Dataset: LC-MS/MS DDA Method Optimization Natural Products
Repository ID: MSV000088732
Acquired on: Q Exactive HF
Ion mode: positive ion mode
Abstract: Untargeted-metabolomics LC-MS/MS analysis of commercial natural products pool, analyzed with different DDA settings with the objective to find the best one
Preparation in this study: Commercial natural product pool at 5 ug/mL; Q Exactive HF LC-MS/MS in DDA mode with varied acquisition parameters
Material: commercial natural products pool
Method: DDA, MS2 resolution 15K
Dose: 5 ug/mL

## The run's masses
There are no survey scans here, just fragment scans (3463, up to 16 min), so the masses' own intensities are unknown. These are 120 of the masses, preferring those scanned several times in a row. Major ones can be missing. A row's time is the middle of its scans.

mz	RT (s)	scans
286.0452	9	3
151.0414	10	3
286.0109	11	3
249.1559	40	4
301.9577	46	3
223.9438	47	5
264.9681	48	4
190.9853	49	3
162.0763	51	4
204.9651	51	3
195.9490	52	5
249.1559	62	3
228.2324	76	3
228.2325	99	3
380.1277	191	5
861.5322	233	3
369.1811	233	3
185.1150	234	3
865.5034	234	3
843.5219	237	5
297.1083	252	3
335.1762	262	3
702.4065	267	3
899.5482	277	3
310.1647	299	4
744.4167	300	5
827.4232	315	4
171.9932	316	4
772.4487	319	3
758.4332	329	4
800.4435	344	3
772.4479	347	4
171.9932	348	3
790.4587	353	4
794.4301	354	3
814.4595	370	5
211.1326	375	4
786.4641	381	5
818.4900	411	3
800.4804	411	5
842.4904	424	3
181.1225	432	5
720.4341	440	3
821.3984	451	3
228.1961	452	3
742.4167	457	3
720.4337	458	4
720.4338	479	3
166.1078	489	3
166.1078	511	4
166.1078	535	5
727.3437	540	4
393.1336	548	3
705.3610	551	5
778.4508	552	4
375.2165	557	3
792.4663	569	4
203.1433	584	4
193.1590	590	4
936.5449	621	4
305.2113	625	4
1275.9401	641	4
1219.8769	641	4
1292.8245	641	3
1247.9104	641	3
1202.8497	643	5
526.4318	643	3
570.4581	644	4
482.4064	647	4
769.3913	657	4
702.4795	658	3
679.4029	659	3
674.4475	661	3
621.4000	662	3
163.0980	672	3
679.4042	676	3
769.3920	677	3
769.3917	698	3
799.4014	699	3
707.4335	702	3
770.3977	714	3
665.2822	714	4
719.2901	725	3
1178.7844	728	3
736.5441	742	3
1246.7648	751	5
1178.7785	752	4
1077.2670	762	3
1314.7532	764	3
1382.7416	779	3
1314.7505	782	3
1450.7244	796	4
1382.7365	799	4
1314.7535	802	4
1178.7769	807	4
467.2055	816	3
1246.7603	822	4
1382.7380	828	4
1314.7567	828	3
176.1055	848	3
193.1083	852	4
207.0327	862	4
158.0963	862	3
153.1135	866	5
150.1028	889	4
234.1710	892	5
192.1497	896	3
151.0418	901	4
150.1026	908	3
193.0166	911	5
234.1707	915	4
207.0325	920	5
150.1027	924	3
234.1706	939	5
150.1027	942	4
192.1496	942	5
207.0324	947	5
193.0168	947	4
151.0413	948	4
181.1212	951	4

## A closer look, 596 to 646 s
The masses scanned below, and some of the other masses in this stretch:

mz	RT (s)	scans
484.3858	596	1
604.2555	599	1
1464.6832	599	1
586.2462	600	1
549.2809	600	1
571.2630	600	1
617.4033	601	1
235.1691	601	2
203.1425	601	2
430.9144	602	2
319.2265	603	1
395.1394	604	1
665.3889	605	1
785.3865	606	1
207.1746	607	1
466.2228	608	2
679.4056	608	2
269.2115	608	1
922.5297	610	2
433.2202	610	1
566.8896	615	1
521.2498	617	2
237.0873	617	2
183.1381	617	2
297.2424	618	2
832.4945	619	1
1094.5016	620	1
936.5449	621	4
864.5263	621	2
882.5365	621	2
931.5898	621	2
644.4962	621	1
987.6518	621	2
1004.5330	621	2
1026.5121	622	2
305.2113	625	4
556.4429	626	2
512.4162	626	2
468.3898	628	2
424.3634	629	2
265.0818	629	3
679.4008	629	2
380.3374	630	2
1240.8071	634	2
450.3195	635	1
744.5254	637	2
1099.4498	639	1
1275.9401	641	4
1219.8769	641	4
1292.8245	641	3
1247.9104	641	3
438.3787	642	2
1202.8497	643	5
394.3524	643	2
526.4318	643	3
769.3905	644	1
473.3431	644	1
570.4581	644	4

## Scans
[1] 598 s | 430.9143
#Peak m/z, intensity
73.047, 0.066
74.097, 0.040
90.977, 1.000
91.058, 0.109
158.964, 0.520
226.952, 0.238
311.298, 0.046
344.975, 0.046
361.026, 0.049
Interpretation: Likely salt cluster ion. Estimated probability 0.84.

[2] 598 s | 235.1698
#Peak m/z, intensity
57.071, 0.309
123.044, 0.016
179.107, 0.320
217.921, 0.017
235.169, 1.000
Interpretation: Mass differences fit C4H8 to 179.107. [M+H]+ of C15H22O2; best candidate, uncertain: 3,5-Ditert-butyl-4-hydroxybenzaldehyde, CC(C)(C)c1cc(C=O)cc(C(C)(C)C)c1O. Estimated probability 0.59.
Possible structures for C15H22O2 [M+H]+ (probability):
- 3,5-Ditert-butyl-4-hydroxybenzaldehyde, CC(C)(C)c1cc(C=O)cc(C(C)(C)C)c1O, p=59%
- 3,5-Di-tert-butylsalicylaldehyde, CC(C)(C)c1cc(C=O)c(O)c(C(C)(C)C)c1, p=6%
- other, p=35%

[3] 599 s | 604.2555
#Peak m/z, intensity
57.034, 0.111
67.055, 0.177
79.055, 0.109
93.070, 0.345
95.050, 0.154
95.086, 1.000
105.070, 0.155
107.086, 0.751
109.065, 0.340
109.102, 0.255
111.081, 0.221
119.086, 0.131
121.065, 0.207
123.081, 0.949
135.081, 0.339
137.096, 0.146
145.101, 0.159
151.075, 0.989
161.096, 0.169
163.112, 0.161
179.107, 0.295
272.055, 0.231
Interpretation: Ion formula probably C34H38NO9+. Estimated probability 0.59.
Possible structures for C34H41NO11 [M+H-2H2O]+ (probability):
- Demethyl-desacetyl-rifamycin S, CC1=CC=CC(C)C(O)C(C)C(O)C(C)C(O)C(C)C(O)C=COC2(C)Oc3c(C)c(O)c4c(c3C2=O)C(=O)C=C(NC1=O)C4=O, p=10%
- other, p=90%

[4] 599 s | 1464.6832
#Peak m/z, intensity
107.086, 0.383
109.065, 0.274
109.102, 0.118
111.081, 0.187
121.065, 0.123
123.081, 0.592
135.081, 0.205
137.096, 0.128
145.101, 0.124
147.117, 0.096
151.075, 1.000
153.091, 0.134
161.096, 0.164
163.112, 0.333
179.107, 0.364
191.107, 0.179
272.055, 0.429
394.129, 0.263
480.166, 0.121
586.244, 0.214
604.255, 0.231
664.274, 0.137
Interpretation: Fragments with one fitting formula: 163.112 C11H15O+, 135.081 C9H11O+, 123.081 C8H11O+, 109.065 C7H9O+, 107.086 C8H11+.

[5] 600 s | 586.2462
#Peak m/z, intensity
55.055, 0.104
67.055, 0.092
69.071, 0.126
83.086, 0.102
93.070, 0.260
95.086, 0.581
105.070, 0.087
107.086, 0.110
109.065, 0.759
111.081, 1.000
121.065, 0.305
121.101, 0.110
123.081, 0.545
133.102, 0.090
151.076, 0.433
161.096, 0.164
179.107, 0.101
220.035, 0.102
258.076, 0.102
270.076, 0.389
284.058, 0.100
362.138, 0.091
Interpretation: Fragments with one fitting formula: 123.081 C8H11O+, 121.065 C8H9O+, 111.081 C7H11O+, 109.065 C7H9O+, 95.086 C7H11+.

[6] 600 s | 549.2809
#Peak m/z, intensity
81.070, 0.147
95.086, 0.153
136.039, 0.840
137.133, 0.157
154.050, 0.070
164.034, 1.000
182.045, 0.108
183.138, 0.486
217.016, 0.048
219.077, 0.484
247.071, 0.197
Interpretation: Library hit: Antimycin A; C28H40N2O9; [M+H]+; CCCCCCC1C(=O)OC(C)C(NC(=O)c2cccc(NC=O)c2O)C(=O)OC(C)C1OC(=O)CC(C)C.

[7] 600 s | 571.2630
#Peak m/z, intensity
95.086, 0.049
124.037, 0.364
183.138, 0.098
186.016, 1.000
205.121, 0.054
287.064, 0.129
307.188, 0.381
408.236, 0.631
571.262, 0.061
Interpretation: Comes out with scan 6, and together they fit one molecule, C28H40N2O9, as [M+H]+ there and [M+Na]+ here. [M+Na]+ of C28H40N2O9; best candidate, uncertain: Antimycin A, CCCCCCC1C(=O)OC(C)C(NC(=O)c2cccc(NC=O)c2O)C(=O)OC(C)C1OC(=O)CC(C)C. Estimated probability 0.65. Likely class: Benzene and substituted derivatives.
Possible structures for C28H40N2O9 [M+Na]+ (probability):
- Antimycin A, CCCCCCC1C(=O)OC(C)C(NC(=O)c2cccc(NC=O)c2O)C(=O)OC(C)C1OC(=O)CC(C)C, p=65%
- Antimycin A1a, CCCCCCC1C(=O)OC(C)C(NC(=O)c2cccc(NC=O)c2O)C(=O)OC(C)C1OC(=O)C(C)CC, p=14%
- CCCCCCC1C(=O)OC(C)C(NC(=O)c2cccc(NC=O)c2O)C(=O)OC(C)C1C(C)(CC)C(=O)O, p=3%
- other, p=18%

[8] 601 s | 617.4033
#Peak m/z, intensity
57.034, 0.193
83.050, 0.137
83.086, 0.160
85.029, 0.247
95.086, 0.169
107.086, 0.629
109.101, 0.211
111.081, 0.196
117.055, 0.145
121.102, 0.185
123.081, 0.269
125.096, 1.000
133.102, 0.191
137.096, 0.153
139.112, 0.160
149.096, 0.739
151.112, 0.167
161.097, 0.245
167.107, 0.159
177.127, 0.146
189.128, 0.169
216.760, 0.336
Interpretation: Ion formula probably C36H57O8+. Estimated probability 0.58.

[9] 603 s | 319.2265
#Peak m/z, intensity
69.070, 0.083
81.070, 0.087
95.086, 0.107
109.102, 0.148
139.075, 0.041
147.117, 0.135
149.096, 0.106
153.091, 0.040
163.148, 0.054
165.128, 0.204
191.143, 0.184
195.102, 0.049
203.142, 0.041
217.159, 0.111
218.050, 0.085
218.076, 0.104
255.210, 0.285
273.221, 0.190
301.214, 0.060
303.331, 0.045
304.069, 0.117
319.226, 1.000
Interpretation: The ion is C20H31O3+. Estimated probability 1.00. Likely class: Prenol lipids.

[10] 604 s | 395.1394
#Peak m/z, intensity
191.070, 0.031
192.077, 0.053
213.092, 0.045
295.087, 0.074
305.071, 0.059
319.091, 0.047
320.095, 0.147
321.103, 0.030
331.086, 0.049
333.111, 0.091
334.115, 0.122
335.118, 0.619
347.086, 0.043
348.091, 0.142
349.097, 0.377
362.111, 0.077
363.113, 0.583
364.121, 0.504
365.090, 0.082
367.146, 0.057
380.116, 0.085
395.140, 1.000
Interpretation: Mass differences fit CH4O to 363.113, C2H6O to 349.097, C2H4O2 to 335.118. Tentative formulas, best first: C25H19N2O3+ 0.57. The first would be C25H18N2O3 as [M+H]+.

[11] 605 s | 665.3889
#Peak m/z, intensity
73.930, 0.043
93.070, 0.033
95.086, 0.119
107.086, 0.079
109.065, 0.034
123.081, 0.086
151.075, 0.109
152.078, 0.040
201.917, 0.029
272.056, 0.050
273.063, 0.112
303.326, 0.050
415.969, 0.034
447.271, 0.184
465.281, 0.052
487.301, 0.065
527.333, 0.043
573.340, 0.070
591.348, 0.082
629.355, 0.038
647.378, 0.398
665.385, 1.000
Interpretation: Mass differences fit H2O to 647.378. Tentatively 3-O-Demethylmonensin B, CC1CC(C)C(O)(CO)OC1C1CC(C)C(C2(C)CCC(C3(C)CCC4(CC(O)C(C)C(C(C)C(O)C(C)C(=O)O)O4)O3)O2)O1 or a related isomer (C34H58O11, [M+Na]+). Estimated probability 0.51. Likely class: Fatty Acyls.
Possible structures for C34H58O11 [M+Na]+ (probability):
- 3-O-Demethylmonensin B, CC1CC(C)C(O)(CO)OC1C1CC(C)C(C2(C)CCC(C3(C)CCC4(CC(O)C(C)C(C(C)C(O)C(C)C(=O)O)O4)O3)O2)O1, p=27%
- other, p=73%

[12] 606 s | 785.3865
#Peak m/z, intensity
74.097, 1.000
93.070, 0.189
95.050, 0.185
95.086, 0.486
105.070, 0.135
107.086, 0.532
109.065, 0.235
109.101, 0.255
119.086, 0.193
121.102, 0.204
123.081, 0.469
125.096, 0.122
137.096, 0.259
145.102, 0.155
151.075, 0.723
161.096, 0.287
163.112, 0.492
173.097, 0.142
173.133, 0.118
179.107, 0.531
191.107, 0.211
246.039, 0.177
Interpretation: Tentatively COC1C=COC2(C)Oc3c(C)c(O)c4c(O)c(c(CN(C)CCO)c(O)c4c3C2=O)NC(=O)C(C)=CC=CC(C)C(O)C(C)C(O)C(C)C(OC(C)=O)C1C or a related isomer (C41H56N2O13, [M+H]+). Estimated probability 0.51.

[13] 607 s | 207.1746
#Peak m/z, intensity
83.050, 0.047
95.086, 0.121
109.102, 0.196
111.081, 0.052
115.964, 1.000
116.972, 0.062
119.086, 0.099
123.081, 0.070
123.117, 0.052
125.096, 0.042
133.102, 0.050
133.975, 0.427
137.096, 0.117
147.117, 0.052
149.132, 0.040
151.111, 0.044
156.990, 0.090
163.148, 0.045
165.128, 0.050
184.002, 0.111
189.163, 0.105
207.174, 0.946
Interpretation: Mass differences fit H2O to 189.163. Likely formula C14H22O ([M+H]+, ion C14H23O+). Much of the strong signal is not assigned to this ion.

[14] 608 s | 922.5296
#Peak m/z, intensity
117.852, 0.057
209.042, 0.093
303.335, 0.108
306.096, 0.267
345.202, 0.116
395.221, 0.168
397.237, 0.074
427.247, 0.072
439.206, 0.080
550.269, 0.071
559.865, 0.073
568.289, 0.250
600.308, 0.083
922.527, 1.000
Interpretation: Likely formula C50H77NO13 ([M+Na]+, ion C50H77NNaO13+). Estimated probability 0.92.
Possible structures for C50H77NO13 [M+Na]+ (probability):
- COC1CC(CC(C)C2CC(=O)C(C)C=C(C)C(O)C(OC)C(=O)C(C)CC(C)C=CC=CC=C(C)C(O)CC3CCC(C)C(O)(O3)C(=O)C(=O)N3CCCCC3C(=O)O2)CCC1O, p=18%
- COC1CC2CCC(C)C(O)(O2)C(=O)C(=O)N2CCCCC2C(=O)OC(C(C)CC2CCC(O)C(OC)C2)CC(=O)C(C)C=C(C)C(O)C(O)C(=O)C(C)CC(C)C=CC=CC=C1C, p=11%
- COC1CC2CCC(C)C(O)(O2)C(=O)C(=O)N2CCCC2C(=O)OC(C(C)CC2CCC(O)C(OC)C2)CC(=O)C(C)C=C(C)C(O)C(OC)C(=O)C(C)CC(C)C=CC=CC=C1C, p=10%
- COC1CC2CCC(C)C(O)(O2)C(=O)C(=O)N2CCCCC2C(=O)OC(C(C)CC2CCC(O)C(O)C2)CC(=O)C(C)=CC(C)C(O)C(OC)C(=O)C(C)CC(C)C=CC=CC=C1C, p=4%
- other, p=57%

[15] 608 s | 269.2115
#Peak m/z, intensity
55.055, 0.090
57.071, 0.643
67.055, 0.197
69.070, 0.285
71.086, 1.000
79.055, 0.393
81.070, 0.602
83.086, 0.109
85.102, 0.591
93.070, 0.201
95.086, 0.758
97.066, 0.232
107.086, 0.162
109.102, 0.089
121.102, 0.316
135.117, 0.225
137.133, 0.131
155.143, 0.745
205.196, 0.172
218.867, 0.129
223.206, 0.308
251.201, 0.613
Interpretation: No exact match. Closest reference: 8-hydroxy-8-(3-octyloxiran-2-yl)octanoic acid, CCCCCCCCC1OC1C(O)CCCCCCC(=O)O ([M+H-H2O]+ 297.2424), shifted by -28.0313 (-C2H4). (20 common, 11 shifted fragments) That gives C16H29O3+. The scaffold is a hypothesis.

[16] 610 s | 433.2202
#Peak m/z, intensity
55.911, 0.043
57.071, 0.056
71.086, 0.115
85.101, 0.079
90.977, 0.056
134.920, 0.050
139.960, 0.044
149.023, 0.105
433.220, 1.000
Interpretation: Ion formula probably C22H34NaO7+. This scan alone may not settle the call. Estimated probability 0.81.

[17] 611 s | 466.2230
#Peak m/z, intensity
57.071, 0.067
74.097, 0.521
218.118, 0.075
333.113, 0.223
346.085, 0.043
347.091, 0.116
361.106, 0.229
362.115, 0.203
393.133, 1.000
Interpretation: Likely formula C27H31NO6 ([M+H]+, ion C27H32NO6+). Estimated probability 0.89.

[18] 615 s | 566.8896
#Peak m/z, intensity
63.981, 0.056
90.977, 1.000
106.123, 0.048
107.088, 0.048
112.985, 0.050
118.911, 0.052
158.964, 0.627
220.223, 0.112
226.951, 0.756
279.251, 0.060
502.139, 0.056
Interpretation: Likely salt cluster ion. Estimated probability 0.80.

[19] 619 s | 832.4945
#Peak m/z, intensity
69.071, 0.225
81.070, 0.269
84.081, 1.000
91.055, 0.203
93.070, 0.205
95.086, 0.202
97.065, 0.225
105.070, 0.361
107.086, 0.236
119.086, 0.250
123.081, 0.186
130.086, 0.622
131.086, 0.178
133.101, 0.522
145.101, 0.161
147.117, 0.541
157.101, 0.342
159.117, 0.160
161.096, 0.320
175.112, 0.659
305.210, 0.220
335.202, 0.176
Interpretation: Fragments with one fitting formula: 147.117 C11H15+, 133.101 C10H13+, 130.086 C6H12NO2+, 105.070 C8H9+, 84.081 C5H10N+.

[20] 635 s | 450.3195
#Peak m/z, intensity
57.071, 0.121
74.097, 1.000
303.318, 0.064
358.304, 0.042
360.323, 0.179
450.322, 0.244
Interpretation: Fragments with one fitting formula: 74.097 C4H12N+, 57.071 C4H9+.

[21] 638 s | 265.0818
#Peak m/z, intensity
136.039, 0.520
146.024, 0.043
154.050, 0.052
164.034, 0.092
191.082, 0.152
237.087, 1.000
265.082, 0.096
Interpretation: The ion is C12H13N2O5+. Estimated probability 0.99.
Possible structures (probability):
- CC1OC(=O)C1NC(=O)c1cccc(NC=O)c1O as [M+H]+ (in silico), p=7%
- Streptomyceamide B, CC1OC(=O)c2cccc(NC=O)c2OC(=O)C1N as [M+H]+, p=7%
- N-(3-formamido-2-hydroxybenzoyl)-l-threonine, CC(O)C(NC(=O)c1cccc(NC=O)c1O)C(=O)O as [M+H-H2O]+, p=6%
- CC1OC(c2cccc(NC=O)c2O)=NC1C(=O)O as [M+H]+ (in silico), p=6%
- other, p=74%

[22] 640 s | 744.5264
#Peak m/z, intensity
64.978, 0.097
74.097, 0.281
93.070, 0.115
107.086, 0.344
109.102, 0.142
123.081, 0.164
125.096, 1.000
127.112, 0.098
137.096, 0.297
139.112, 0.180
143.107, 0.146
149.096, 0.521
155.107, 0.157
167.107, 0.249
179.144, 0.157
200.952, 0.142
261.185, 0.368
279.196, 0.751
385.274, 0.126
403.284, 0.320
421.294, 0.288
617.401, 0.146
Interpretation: The ion is C40H74NO11+. Estimated probability 0.99.

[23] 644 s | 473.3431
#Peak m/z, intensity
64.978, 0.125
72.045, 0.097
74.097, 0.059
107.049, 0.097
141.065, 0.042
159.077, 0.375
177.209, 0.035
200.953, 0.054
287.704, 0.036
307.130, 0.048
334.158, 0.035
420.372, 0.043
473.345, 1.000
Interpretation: Fragments with one fitting formula: 159.077 C6H11N2O3+, 107.049 C7H7O+, 74.097 C4H12N+, 72.045 C3H6NO+.

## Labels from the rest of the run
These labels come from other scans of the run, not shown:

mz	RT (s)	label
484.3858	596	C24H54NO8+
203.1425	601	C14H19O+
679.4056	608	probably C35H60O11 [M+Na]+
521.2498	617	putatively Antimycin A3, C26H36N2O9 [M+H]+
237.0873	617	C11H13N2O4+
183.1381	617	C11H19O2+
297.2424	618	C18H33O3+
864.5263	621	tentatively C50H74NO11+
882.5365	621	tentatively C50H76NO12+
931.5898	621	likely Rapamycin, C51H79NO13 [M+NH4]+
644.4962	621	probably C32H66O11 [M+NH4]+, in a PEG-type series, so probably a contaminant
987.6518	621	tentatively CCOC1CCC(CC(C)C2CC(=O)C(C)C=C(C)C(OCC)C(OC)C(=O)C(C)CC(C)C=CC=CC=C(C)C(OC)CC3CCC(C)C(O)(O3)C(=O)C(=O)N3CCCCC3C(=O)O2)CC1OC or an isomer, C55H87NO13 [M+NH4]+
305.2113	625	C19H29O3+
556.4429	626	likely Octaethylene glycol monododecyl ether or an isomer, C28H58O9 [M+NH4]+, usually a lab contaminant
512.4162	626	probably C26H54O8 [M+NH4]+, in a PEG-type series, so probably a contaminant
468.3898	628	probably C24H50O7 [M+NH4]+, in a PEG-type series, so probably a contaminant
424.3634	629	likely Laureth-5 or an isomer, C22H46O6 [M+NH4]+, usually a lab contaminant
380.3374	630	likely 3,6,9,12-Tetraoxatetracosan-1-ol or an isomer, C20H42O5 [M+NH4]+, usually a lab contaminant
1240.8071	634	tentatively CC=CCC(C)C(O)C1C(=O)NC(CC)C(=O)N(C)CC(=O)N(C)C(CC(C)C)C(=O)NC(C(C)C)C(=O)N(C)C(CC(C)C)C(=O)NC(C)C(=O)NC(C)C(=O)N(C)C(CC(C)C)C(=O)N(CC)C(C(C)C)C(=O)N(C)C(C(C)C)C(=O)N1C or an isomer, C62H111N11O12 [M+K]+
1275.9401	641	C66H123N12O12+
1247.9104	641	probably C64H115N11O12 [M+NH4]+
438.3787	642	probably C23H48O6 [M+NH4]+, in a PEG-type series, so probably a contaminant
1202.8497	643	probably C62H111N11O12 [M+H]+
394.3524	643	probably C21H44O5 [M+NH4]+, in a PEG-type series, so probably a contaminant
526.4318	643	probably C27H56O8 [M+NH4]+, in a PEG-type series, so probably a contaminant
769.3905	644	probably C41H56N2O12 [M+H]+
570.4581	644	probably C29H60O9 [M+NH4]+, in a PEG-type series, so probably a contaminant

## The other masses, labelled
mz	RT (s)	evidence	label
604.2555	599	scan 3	tentatively C34H38NO9+
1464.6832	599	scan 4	not assigned
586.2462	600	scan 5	not assigned
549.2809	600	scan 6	putatively Antimycin A, C28H40N2O9 [M+H]+
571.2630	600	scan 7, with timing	probably [M+Na]+ of the molecule that gives 549.2809 (putatively Antimycin A)
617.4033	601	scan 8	tentatively C36H57O8+
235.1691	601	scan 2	tentatively 3,5-Ditert-butyl-4-hydroxybenzaldehyde, C15H22O2 [M+H]+, usually a lab contaminant
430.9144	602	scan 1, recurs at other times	probably a salt cluster ion (perhaps background, or a peak's tail)
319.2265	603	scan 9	C20H31O3+
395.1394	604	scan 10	not assigned
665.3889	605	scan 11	tentatively 3-O-Demethylmonensin B or an isomer, C34H58O11 [M+Na]+
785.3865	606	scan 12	tentatively COC1C=COC2(C)Oc3c(C)c(O)c4c(O)c(c(CN(C)CCO)c(O)c4c3C2=O)NC(=O)C(C)=CC=CC(C)C(O)C(C)C(O)C(C)C(OC(C)=O)C1C or an isomer, C41H56N2O13 [M+H]+
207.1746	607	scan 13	probably C14H22O [M+H]+ (the spectrum may be mixed)
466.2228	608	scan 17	probably C27H31NO6 [M+H]+
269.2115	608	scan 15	C16H29O3+
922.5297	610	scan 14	probably C50H77NO13 [M+Na]+
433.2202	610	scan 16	tentatively C22H34NaO7+
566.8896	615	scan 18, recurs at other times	probably a salt cluster ion (perhaps background, or a peak's tail)
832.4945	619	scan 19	not assigned
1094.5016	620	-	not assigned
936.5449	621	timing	probably [M+Na]+ of the molecule that gives 931.5898 (likely Rapamycin)
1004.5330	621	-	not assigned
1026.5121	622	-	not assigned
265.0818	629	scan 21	C12H13N2O5+
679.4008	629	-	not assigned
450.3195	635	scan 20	not assigned
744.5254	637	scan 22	C40H74NO11+
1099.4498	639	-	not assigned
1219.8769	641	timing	probably [M+NH4]+ of the molecule that gives 1202.8497 (C62H111N11O12)
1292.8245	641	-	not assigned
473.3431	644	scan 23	not assigned

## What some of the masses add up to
- At 600 s, 2 masses probably come from one molecule, putatively Antimycin A (C28H40N2O9): 549.2809 [M+H]+ and 571.2630 [M+Na]+.
- At 621 s, 2 masses probably come from one molecule, likely Rapamycin (C51H79NO13): 931.5898 [M+NH4]+ and 936.5449 [M+Na]+.
- At 643 s, 2 masses probably come from one molecule, C62H111N11O12: 1202.8497 [M+H]+ and 1219.8769 [M+NH4]+.